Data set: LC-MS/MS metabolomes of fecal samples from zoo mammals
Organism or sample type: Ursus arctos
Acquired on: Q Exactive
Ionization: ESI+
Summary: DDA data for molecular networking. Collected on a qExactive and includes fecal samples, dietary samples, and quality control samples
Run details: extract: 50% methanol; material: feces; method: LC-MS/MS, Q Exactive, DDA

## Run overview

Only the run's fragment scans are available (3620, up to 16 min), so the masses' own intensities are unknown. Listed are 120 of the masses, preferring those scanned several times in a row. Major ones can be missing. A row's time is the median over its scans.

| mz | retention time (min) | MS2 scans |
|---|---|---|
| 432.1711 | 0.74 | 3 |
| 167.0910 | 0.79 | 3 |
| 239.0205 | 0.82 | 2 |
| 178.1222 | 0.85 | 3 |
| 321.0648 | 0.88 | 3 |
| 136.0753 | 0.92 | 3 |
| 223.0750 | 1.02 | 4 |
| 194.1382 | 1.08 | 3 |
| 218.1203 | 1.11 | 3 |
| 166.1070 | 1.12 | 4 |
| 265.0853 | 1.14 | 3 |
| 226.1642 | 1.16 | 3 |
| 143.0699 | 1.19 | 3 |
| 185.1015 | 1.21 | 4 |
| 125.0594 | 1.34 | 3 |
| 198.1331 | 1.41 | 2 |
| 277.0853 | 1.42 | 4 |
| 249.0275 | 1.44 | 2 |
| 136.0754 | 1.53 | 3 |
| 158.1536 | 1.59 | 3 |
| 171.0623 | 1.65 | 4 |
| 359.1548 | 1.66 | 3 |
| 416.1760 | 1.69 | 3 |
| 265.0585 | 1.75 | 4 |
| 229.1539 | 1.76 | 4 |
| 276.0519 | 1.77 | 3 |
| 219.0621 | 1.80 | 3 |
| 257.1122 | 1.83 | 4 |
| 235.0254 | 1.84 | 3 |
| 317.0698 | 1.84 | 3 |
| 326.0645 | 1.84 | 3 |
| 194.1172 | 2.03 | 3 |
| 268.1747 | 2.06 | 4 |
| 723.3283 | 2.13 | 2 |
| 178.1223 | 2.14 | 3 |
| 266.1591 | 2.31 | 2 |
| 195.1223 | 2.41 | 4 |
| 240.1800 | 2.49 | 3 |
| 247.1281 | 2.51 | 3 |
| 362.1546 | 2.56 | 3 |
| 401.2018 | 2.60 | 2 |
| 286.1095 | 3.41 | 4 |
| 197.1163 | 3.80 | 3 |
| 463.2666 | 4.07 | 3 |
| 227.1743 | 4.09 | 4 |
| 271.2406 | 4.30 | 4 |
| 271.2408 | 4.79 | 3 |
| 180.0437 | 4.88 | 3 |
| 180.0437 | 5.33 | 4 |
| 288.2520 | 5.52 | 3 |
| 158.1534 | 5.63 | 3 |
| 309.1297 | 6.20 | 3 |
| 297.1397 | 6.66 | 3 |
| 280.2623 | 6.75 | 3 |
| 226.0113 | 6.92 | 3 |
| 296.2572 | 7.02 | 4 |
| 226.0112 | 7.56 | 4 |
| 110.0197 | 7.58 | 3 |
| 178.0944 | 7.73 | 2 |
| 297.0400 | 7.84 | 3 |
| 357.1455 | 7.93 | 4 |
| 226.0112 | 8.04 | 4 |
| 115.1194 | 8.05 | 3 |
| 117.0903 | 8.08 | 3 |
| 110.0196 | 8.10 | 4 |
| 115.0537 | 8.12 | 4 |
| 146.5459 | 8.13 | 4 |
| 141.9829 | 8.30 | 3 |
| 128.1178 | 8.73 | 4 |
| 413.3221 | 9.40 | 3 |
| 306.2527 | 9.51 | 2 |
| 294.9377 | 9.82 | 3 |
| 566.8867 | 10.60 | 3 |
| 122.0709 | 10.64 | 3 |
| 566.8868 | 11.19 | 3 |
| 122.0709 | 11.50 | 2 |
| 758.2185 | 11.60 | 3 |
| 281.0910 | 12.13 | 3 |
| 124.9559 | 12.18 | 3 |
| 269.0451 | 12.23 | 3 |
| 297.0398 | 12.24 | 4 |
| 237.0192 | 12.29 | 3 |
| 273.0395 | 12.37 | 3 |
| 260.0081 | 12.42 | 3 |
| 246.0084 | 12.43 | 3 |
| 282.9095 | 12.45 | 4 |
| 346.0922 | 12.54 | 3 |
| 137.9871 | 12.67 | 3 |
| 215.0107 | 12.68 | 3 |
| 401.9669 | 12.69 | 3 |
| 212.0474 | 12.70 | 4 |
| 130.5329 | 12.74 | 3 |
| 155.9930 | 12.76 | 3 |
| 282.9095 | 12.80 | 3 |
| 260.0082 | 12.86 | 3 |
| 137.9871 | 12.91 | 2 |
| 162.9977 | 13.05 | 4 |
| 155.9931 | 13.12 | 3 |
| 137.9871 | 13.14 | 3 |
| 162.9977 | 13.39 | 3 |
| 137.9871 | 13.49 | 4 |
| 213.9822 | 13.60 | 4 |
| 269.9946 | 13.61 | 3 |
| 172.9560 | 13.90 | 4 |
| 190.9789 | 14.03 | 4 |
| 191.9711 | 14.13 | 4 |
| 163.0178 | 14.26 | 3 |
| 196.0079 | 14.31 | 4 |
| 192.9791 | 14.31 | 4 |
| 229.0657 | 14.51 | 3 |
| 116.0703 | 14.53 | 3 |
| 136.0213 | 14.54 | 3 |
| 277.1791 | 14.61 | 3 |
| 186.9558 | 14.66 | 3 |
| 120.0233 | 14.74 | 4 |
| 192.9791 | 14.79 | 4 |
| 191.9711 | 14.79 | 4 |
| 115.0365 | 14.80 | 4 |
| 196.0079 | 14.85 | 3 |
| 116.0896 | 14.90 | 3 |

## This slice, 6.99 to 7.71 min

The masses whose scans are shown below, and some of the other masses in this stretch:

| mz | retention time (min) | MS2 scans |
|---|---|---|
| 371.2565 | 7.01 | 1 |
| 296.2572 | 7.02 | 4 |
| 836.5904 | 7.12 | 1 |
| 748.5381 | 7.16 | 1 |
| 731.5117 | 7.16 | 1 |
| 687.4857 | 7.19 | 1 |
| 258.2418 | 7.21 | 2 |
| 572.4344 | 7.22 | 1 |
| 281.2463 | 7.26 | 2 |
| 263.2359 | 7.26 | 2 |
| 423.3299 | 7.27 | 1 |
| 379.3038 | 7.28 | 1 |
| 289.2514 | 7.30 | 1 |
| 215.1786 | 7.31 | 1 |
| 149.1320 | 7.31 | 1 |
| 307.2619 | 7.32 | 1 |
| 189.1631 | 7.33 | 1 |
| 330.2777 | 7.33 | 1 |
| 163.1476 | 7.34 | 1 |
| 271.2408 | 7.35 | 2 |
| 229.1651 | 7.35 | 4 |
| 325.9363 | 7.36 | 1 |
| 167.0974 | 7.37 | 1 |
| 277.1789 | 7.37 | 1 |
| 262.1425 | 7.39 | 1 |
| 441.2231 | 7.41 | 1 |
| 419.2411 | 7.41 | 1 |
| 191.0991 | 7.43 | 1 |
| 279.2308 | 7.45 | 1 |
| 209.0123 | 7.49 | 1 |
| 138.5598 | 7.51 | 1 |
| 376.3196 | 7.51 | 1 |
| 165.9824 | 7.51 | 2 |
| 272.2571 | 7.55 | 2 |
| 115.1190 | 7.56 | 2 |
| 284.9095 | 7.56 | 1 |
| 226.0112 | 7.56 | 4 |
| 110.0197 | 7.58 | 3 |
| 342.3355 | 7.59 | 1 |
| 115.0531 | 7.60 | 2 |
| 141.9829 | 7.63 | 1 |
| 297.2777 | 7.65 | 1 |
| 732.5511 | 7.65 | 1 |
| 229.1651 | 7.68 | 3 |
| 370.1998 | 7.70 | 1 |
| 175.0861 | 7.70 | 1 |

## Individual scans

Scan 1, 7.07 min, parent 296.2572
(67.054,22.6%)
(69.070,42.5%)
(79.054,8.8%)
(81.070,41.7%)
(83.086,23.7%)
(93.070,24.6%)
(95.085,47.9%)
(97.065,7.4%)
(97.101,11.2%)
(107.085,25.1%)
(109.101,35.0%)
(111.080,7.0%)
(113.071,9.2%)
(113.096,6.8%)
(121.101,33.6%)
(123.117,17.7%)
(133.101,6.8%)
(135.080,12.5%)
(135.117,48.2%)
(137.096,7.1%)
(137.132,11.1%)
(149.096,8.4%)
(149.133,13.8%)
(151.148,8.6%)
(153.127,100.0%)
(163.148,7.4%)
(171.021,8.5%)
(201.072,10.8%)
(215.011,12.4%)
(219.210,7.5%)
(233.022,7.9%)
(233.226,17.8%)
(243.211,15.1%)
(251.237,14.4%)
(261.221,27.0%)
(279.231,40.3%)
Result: Best ion formula, uncertain: C18H34NO2+. (p = 0.85).
Fragment ions: 67.054 C5H7+; 69.070 C5H9+; 79.054 C6H7+; 81.070 C6H9+; 83.086 C6H11+; 93.070 C7H9+; 95.085 C7H11+; 97.065 C6H9O+; 97.101 C7H13+; 107.085 C8H11+; 109.101 C8H13+; 111.080 C7H11O+; 113.096 C7H13O+; 121.101 C9H13+; 123.117 C9H15+; 133.101 C10H13+; 135.080 C9H11O+; 135.117 C10H15+; 137.096 C9H13O+; 137.132 C10H17+; 149.096 C10H13O+; 149.133 C11H17+; 151.148 C11H19+; 153.127 C10H17O+; 163.148 C12H19+; 219.210 C16H27+ loss of C2H7NO2; 233.226 C17H29+ loss of CH5NO2; 243.211 C18H27+ loss of 2 H2O + NH3; 251.237 C17H31O+ loss of CH3NO; 261.221 C18H29O+ loss of H2O + NH3; 279.231 C18H31O2+ loss of NH3

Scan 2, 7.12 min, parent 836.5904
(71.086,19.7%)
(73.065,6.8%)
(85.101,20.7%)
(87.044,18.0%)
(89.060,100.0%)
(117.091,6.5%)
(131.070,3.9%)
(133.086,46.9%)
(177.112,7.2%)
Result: Likely formula C40H82O16 ([M+NH4]+, ion C40H86NO16+). (p = 0.91). Class: Organooxygen compounds.
Fragment ions: 71.086 C5H11+; 73.065 C4H9O+; 85.101 C6H13+; 87.044 C4H7O2+; 89.060 C4H9O2+; 117.091 C6H13O2+; 133.086 C6H13O3+; 177.112 C8H17O4+
Chance of each structure for C40H82O16 [M+NH4]+: CCCCCCCCCCOCCOCCOCCOCCOCCOCCOCCOCCOCCOCCOCCOCCOCCOCCOCCO (48%); other (52%)

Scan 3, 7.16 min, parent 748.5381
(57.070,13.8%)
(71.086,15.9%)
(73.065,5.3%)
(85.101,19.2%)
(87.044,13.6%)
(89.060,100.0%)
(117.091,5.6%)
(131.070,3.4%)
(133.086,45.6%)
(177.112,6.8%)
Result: [M+NH4]+ of C36H74O14; a weak lead is CCCCCCCCCCOCCOCCOCCOCCOCCOCCOCCOCCOCCOCCOCCOCCOCCO or something close to it. (p = 0.61). Class: Organooxygen compounds.
Fragment ions: 57.070 C4H9+; 71.086 C5H11+; 73.065 C4H9O+; 85.101 C6H13+; 87.044 C4H7O2+; 89.060 C4H9O2+; 117.091 C6H13O2+; 133.086 C6H13O3+; 177.112 C8H17O4+

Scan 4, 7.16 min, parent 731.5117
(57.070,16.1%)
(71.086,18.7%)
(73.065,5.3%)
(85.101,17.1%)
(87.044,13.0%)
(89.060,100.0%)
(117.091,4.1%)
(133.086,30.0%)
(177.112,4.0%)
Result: Appears at about the same time as scan 3, and together they fit one molecule, C36H74O14, as [M+NH4]+ there and [M+H]+ here. So this ion is probably C36H75O14+.
Fragment ions: 57.070 C4H9+; 71.086 C5H11+; 73.065 C4H9O+; 85.101 C6H13+; 87.044 C4H7O2+; 89.060 C4H9O2+; 117.091 C6H13O2+; 133.086 C6H13O3+

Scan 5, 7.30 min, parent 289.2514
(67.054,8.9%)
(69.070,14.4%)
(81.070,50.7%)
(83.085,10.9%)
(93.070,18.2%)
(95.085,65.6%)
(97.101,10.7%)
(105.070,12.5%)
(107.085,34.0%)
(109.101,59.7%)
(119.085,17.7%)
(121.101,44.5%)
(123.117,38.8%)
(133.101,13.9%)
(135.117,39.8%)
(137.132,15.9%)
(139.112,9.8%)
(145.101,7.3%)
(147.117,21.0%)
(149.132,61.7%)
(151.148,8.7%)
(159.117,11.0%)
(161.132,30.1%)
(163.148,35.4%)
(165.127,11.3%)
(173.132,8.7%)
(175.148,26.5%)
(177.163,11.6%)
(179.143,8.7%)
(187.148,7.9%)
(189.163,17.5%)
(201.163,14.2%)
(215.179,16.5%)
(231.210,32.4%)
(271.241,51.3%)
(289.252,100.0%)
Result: Ion formula C20H33O+; adduct and structure open. (p = 1.00).
Fragment ions: 67.054 C5H7+; 69.070 C5H9+; 81.070 C6H9+; 83.085 C6H11+; 93.070 C7H9+; 95.085 C7H11+; 97.101 C7H13+; 105.070 C8H9+; 107.085 C8H11+; 109.101 C8H13+; 119.085 C9H11+; 121.101 C9H13+; 123.117 C9H15+; 133.101 C10H13+; 135.117 C10H15+; 137.132 C10H17+; 139.112 C9H15O+; 145.101 C11H13+; 147.117 C11H15+; 149.132 C11H17+; 151.148 C11H19+; 159.117 C12H15+; 161.132 C12H17+; 163.148 C12H19+; 165.127 C11H17O+; 173.132 C13H17+; 175.148 C13H19+; 177.163 C13H21+; 179.143 C12H19O+; 187.148 C14H19+; 189.163 C14H21+; 201.163 C15H21+ loss of C5H12O; 215.179 C16H23+ loss of C4H10O; 231.210 C17H27+ loss of C3H6O; 271.241 C20H31+ loss of H2O; 289.252 C20H33O+ precursor

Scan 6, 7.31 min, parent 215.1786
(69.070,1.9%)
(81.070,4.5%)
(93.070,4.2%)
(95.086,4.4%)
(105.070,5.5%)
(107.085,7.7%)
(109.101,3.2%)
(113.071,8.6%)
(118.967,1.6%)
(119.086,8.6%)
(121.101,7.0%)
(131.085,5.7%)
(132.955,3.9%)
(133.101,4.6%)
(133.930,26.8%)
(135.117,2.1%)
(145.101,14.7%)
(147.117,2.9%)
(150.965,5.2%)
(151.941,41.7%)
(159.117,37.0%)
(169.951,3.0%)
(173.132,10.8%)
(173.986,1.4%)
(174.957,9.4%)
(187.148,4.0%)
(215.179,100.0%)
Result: Ion formula C16H23+; adduct and structure open. (p = 1.00).
Fragment ions: 69.070 C5H9+; 81.070 C6H9+; 93.070 C7H9+; 95.086 C7H11+; 105.070 C8H9+; 107.085 C8H11+; 109.101 C8H13+; 119.086 C9H11+ loss of C7H12; 121.101 C9H13+ loss of C7H10; 131.085 C10H11+ loss of C6H12; 133.101 C10H13+ loss of C6H10; 135.117 C10H15+ loss of C6H8; 145.101 C11H13+ loss of C5H10; 147.117 C11H15+ loss of C5H8; 159.117 C12H15+ loss of C4H8; 173.132 C13H17+ loss of C3H6; 187.148 C14H19+ loss of C2H4; 215.179 C16H23+ precursor

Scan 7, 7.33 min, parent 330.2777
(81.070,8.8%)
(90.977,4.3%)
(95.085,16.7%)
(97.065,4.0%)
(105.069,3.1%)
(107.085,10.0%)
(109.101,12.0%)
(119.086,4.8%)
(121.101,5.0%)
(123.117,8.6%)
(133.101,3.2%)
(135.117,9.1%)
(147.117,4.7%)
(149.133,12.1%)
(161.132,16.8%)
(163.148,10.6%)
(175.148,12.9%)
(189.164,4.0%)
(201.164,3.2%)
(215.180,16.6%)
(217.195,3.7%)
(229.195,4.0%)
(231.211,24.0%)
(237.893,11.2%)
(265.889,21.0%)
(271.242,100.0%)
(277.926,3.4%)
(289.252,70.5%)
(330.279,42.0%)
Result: Ion formula C22H36NO+; adduct and structure open. (p = 0.92).
Fragment ions: 81.070 C6H9+; 95.085 C7H11+; 97.065 C6H9O+; 107.085 C8H11+; 109.101 C8H13+; 119.086 C9H11+; 121.101 C9H13+; 123.117 C9H15+; 135.117 C10H15+; 147.117 C11H15+; 149.133 C11H17+; 161.132 C12H17+; 163.148 C12H19+; 175.148 C13H19+; 189.164 C14H21+; 215.180 C16H23+; 229.195 C17H25+; 231.211 C17H27+ loss of C5H9NO; 271.242 C20H31+ loss of C2H5NO; 289.252 C20H33O+ loss of C2H3N; 330.279 C22H36NO+ precursor

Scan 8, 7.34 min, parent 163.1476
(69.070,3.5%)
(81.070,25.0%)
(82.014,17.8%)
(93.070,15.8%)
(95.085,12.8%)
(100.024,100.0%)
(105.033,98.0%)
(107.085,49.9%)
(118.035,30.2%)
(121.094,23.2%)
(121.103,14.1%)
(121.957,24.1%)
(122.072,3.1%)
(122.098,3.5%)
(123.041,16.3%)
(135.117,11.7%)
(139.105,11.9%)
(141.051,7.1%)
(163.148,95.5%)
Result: Ion formula C12H19+; adduct and structure open. A better scan would help confirm this. Some main peaks are unassigned, so the spectrum may be mixed.

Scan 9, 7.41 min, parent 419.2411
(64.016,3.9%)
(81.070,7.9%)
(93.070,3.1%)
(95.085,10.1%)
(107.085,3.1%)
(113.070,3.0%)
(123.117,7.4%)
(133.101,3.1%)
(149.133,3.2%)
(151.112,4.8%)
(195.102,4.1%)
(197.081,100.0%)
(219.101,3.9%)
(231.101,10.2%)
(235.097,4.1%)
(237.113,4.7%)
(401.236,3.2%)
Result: Ion formula C24H35O6+; adduct and structure open. (p = 1.00). Class: Prenol lipids.
Fragment ions: 81.070 C6H9+; 95.085 C7H11+; 123.117 C9H15+; 151.112 C10H15O+; 195.102 C11H15O3+; 197.081 C10H13O4+; 231.101 C14H15O3+; 235.097 C13H15O4+; 237.113 C13H17O4+

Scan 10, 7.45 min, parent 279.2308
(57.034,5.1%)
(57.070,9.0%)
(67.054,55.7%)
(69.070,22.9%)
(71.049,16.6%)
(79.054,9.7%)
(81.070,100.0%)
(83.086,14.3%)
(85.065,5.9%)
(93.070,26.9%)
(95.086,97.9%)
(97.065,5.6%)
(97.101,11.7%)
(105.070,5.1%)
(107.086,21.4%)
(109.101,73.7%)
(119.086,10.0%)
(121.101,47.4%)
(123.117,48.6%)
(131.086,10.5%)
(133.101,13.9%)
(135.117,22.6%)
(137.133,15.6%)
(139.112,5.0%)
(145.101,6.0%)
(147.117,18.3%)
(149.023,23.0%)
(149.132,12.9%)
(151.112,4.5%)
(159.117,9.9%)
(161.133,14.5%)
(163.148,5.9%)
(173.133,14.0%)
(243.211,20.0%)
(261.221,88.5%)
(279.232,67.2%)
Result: Ion formula C18H31O2+; adduct and structure open. (p = 1.00). Class: Fatty Acyls.
Fragment ions: 57.034 C3H5O+; 57.070 C4H9+; 67.054 C5H7+; 69.070 C5H9+; 71.049 C4H7O+; 79.054 C6H7+; 81.070 C6H9+; 83.086 C6H11+; 85.065 C5H9O+; 93.070 C7H9+; 95.086 C7H11+; 97.065 C6H9O+; 97.101 C7H13+; 105.070 C8H9+; 107.086 C8H11+; 109.101 C8H13+; 119.086 C9H11+; 121.101 C9H13+; 123.117 C9H15+; 131.086 C10H11+; 133.101 C10H13+; 135.117 C10H15+; 137.133 C10H17+; 139.112 C9H15O+; 145.101 C11H13+; 147.117 C11H15+; 149.132 C11H17+; 151.112 C10H15O+; 161.133 C12H17+; 163.148 C12H19+; 243.211 C18H27+ loss of 2 H2O; 261.221 C18H29O+ loss of H2O; 279.232 C18H31O2+ precursor

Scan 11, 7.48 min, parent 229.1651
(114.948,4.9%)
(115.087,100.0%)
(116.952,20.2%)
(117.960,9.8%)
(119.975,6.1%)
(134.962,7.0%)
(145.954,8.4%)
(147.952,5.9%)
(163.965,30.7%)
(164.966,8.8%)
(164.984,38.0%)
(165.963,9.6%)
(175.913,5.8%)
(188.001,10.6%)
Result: Ion formula C10H21N4O2+; adduct and structure open. (p = 0.99).
Fragment ions: 115.087 C5H11N2O+

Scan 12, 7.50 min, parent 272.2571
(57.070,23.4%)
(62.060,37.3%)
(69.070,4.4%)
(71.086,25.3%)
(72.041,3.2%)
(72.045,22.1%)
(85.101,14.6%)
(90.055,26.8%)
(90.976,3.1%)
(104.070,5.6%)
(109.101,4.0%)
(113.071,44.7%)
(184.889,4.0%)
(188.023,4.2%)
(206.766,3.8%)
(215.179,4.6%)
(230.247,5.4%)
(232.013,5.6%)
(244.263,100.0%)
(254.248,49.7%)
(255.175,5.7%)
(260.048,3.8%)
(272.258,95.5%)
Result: Likely formula C16H33NO2 ([M+H]+, ion C16H34NO2+). (p = 0.83).
Fragment ions: 57.070 C4H9+; 62.060 C2H8NO+; 69.070 C5H9+; 71.086 C5H11+; 72.045 C3H6NO+; 85.101 C6H13+; 90.055 C3H8NO2+; 104.070 C4H10NO2+; 109.101 C8H13+; 244.263 C15H34NO+ loss of CO; 254.248 C16H32NO+ loss of H2O; 272.258 C16H34NO2+ precursor

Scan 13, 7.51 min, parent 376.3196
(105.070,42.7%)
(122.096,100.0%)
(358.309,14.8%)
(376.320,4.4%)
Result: Likely formula C24H41NO2 ([M+H]+, ion C24H42NO2+). (p = 1.00). Class: Fatty Acyls.
Fragment ions: 105.070 C8H9+; 122.096 C8H12N+; 358.309 C24H40NO+ loss of H2O; 376.320 C24H42NO2+ precursor
Chance of each structure for C24H41NO2 [M+H]+: O=C(CCCCCCCCCCCCCCCO)NCCc1ccccc1 (in silico) (13%); 9-hydroxy-N-(2-phenylethyl)hexadecanamide, CCCCCCCC(O)CCCCCCCC(=O)NCCc1ccccc1 (4%); other (83%)

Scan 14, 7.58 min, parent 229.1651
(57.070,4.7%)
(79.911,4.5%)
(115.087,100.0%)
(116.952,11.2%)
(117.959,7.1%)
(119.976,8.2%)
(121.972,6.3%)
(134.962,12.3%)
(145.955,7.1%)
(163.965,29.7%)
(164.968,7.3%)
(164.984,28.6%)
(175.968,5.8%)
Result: Ion formula C10H21N4O2+; adduct and structure open. (p = 0.99).
Fragment ions: 57.070 C4H9+; 115.087 C5H11N2O+

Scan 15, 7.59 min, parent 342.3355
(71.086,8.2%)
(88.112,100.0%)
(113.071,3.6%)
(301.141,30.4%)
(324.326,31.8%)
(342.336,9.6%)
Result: [M+H]+ of C21H43NO2; a weak lead is 3-hydroxyhexadecanoyl amylamine, CCCCCCCCCCCCCC(O)CC(=O)NCCCCC or something close to it. (p = 0.59). Class: Fatty Acyls.
Fragment ions: 71.086 C5H11+; 88.112 C5H14N+; 324.326 C21H42NO+ loss of H2O; 342.336 C21H44NO2+ precursor

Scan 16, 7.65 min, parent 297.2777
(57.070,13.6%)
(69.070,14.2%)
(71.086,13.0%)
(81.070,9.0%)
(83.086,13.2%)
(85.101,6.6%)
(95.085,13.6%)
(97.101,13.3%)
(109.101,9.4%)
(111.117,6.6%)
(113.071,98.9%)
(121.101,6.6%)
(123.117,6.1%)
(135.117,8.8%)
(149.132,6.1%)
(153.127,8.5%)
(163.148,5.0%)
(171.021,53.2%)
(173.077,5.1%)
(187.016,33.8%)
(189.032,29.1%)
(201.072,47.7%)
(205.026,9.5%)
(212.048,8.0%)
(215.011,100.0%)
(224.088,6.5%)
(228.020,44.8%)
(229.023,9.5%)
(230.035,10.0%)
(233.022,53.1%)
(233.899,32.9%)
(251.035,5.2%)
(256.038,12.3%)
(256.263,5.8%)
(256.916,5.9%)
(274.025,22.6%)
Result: Best ion formula, uncertain: C19H37O2+. This spectrum alone may not be enough to confirm it. Some main peaks are unassigned, so the spectrum may be mixed.

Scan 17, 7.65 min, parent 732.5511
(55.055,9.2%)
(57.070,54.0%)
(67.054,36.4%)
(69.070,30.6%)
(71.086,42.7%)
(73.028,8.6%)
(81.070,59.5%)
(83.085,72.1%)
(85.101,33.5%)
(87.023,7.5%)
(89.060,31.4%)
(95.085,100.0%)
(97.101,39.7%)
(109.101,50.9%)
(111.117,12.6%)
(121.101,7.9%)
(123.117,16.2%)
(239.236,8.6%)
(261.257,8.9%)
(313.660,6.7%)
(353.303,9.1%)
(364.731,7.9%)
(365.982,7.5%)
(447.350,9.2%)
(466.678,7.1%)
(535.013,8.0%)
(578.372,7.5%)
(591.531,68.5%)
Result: Level 3: PE 35:1 | C40H78NO8P | [M+H]+. Only the total of carbons and double bonds is known.
Fragment ions: 55.055 C4H7+; 57.070 C4H9+; 67.054 C5H7+; 69.070 C5H9+; 71.086 C5H11+; 73.028 C3H5O2+; 81.070 C6H9+; 83.085 C6H11+; 85.101 C6H13+; 95.085 C7H11+; 97.101 C7H13+; 109.101 C8H13+; 111.117 C8H15+; 121.101 C9H13+; 123.117 C9H15+; 239.236 C16H31O+; 261.257 C19H33+

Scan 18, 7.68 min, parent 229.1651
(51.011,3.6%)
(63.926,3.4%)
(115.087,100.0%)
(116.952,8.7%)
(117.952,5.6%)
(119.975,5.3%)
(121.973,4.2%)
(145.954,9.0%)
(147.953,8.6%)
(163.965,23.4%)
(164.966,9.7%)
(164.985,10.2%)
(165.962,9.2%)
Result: Ion formula C10H21N4O2+; adduct and structure open. (p = 0.99).
Fragment ions: 115.087 C5H11N2O+

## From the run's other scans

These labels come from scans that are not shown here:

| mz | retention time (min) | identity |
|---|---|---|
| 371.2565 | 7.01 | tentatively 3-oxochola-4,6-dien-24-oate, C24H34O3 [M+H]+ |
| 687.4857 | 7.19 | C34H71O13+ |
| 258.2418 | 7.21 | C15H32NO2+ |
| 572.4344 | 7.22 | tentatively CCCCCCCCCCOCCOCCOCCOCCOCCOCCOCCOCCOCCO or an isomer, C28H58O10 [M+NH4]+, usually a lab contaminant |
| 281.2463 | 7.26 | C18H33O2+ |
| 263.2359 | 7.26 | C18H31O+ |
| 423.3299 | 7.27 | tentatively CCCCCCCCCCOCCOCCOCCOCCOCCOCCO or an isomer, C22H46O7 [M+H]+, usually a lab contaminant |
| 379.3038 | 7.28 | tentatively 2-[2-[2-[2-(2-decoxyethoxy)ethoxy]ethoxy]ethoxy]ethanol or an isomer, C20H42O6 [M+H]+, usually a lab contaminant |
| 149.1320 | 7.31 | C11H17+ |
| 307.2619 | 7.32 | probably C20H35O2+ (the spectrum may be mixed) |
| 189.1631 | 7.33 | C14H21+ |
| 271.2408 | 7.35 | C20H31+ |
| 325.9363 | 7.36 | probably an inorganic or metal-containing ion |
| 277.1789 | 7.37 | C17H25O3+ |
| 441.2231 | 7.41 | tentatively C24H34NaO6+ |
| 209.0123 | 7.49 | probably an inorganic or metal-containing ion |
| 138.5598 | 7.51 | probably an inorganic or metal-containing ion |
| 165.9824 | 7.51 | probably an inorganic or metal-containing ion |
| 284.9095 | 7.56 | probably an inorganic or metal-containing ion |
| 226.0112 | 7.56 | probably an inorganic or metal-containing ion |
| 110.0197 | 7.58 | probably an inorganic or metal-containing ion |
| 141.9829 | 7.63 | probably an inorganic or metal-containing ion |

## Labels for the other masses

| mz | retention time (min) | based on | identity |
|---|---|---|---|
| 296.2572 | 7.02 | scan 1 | tentatively C18H34NO2+ |
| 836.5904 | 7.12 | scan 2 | probably C40H82O16 [M+NH4]+, in a PEG-type series, so probably a contaminant |
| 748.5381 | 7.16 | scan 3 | tentatively CCCCCCCCCCOCCOCCOCCOCCOCCOCCOCCOCCOCCOCCOCCOCCOCCO or an isomer, C36H74O14 [M+NH4]+, usually a lab contaminant |
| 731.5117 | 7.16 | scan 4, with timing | probably [M+H]+ of the molecule that gives 748.5381 (C36H74O14), usually a lab contaminant |
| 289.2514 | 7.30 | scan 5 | C20H33O+ |
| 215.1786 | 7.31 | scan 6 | C16H23+ |
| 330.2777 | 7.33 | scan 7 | C22H36NO+ |
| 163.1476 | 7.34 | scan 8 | probably C12H19+ (the spectrum may be mixed) |
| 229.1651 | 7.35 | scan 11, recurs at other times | C10H21N4O2+ (perhaps background, or a peak's tail) |
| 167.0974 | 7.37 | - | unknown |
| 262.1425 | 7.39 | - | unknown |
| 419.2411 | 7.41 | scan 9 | C24H35O6+ |
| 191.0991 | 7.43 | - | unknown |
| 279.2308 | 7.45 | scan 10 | C18H31O2+ |
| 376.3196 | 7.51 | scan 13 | probably C24H41NO2 [M+H]+ |
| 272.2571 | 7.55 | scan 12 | probably C16H33NO2 [M+H]+ |
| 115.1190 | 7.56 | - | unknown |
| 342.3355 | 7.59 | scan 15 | tentatively 3-hydroxyhexadecanoyl amylamine or an isomer, C21H43NO2 [M+H]+ |
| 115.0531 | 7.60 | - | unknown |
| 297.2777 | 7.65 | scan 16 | tentatively C19H37O2+ (the spectrum may be mixed) |
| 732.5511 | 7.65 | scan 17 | PE 35:1, C40H78NO8P [M+H]+ |
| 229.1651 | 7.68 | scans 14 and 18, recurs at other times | C10H21N4O2+ (perhaps background, or a peak's tail) |
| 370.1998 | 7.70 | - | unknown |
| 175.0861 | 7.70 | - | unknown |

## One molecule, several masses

- At 7.16 min, 2 masses probably come from one molecule, tentatively CCCCCCCCCCOCCOCCOCCOCCOCCOCCOCCOCCOCCOCCOCCOCCOCCO or an isomer (C36H74O14), usually a lab contaminant: 748.5381 [M+NH4]+ and 731.5117 [M+H]+.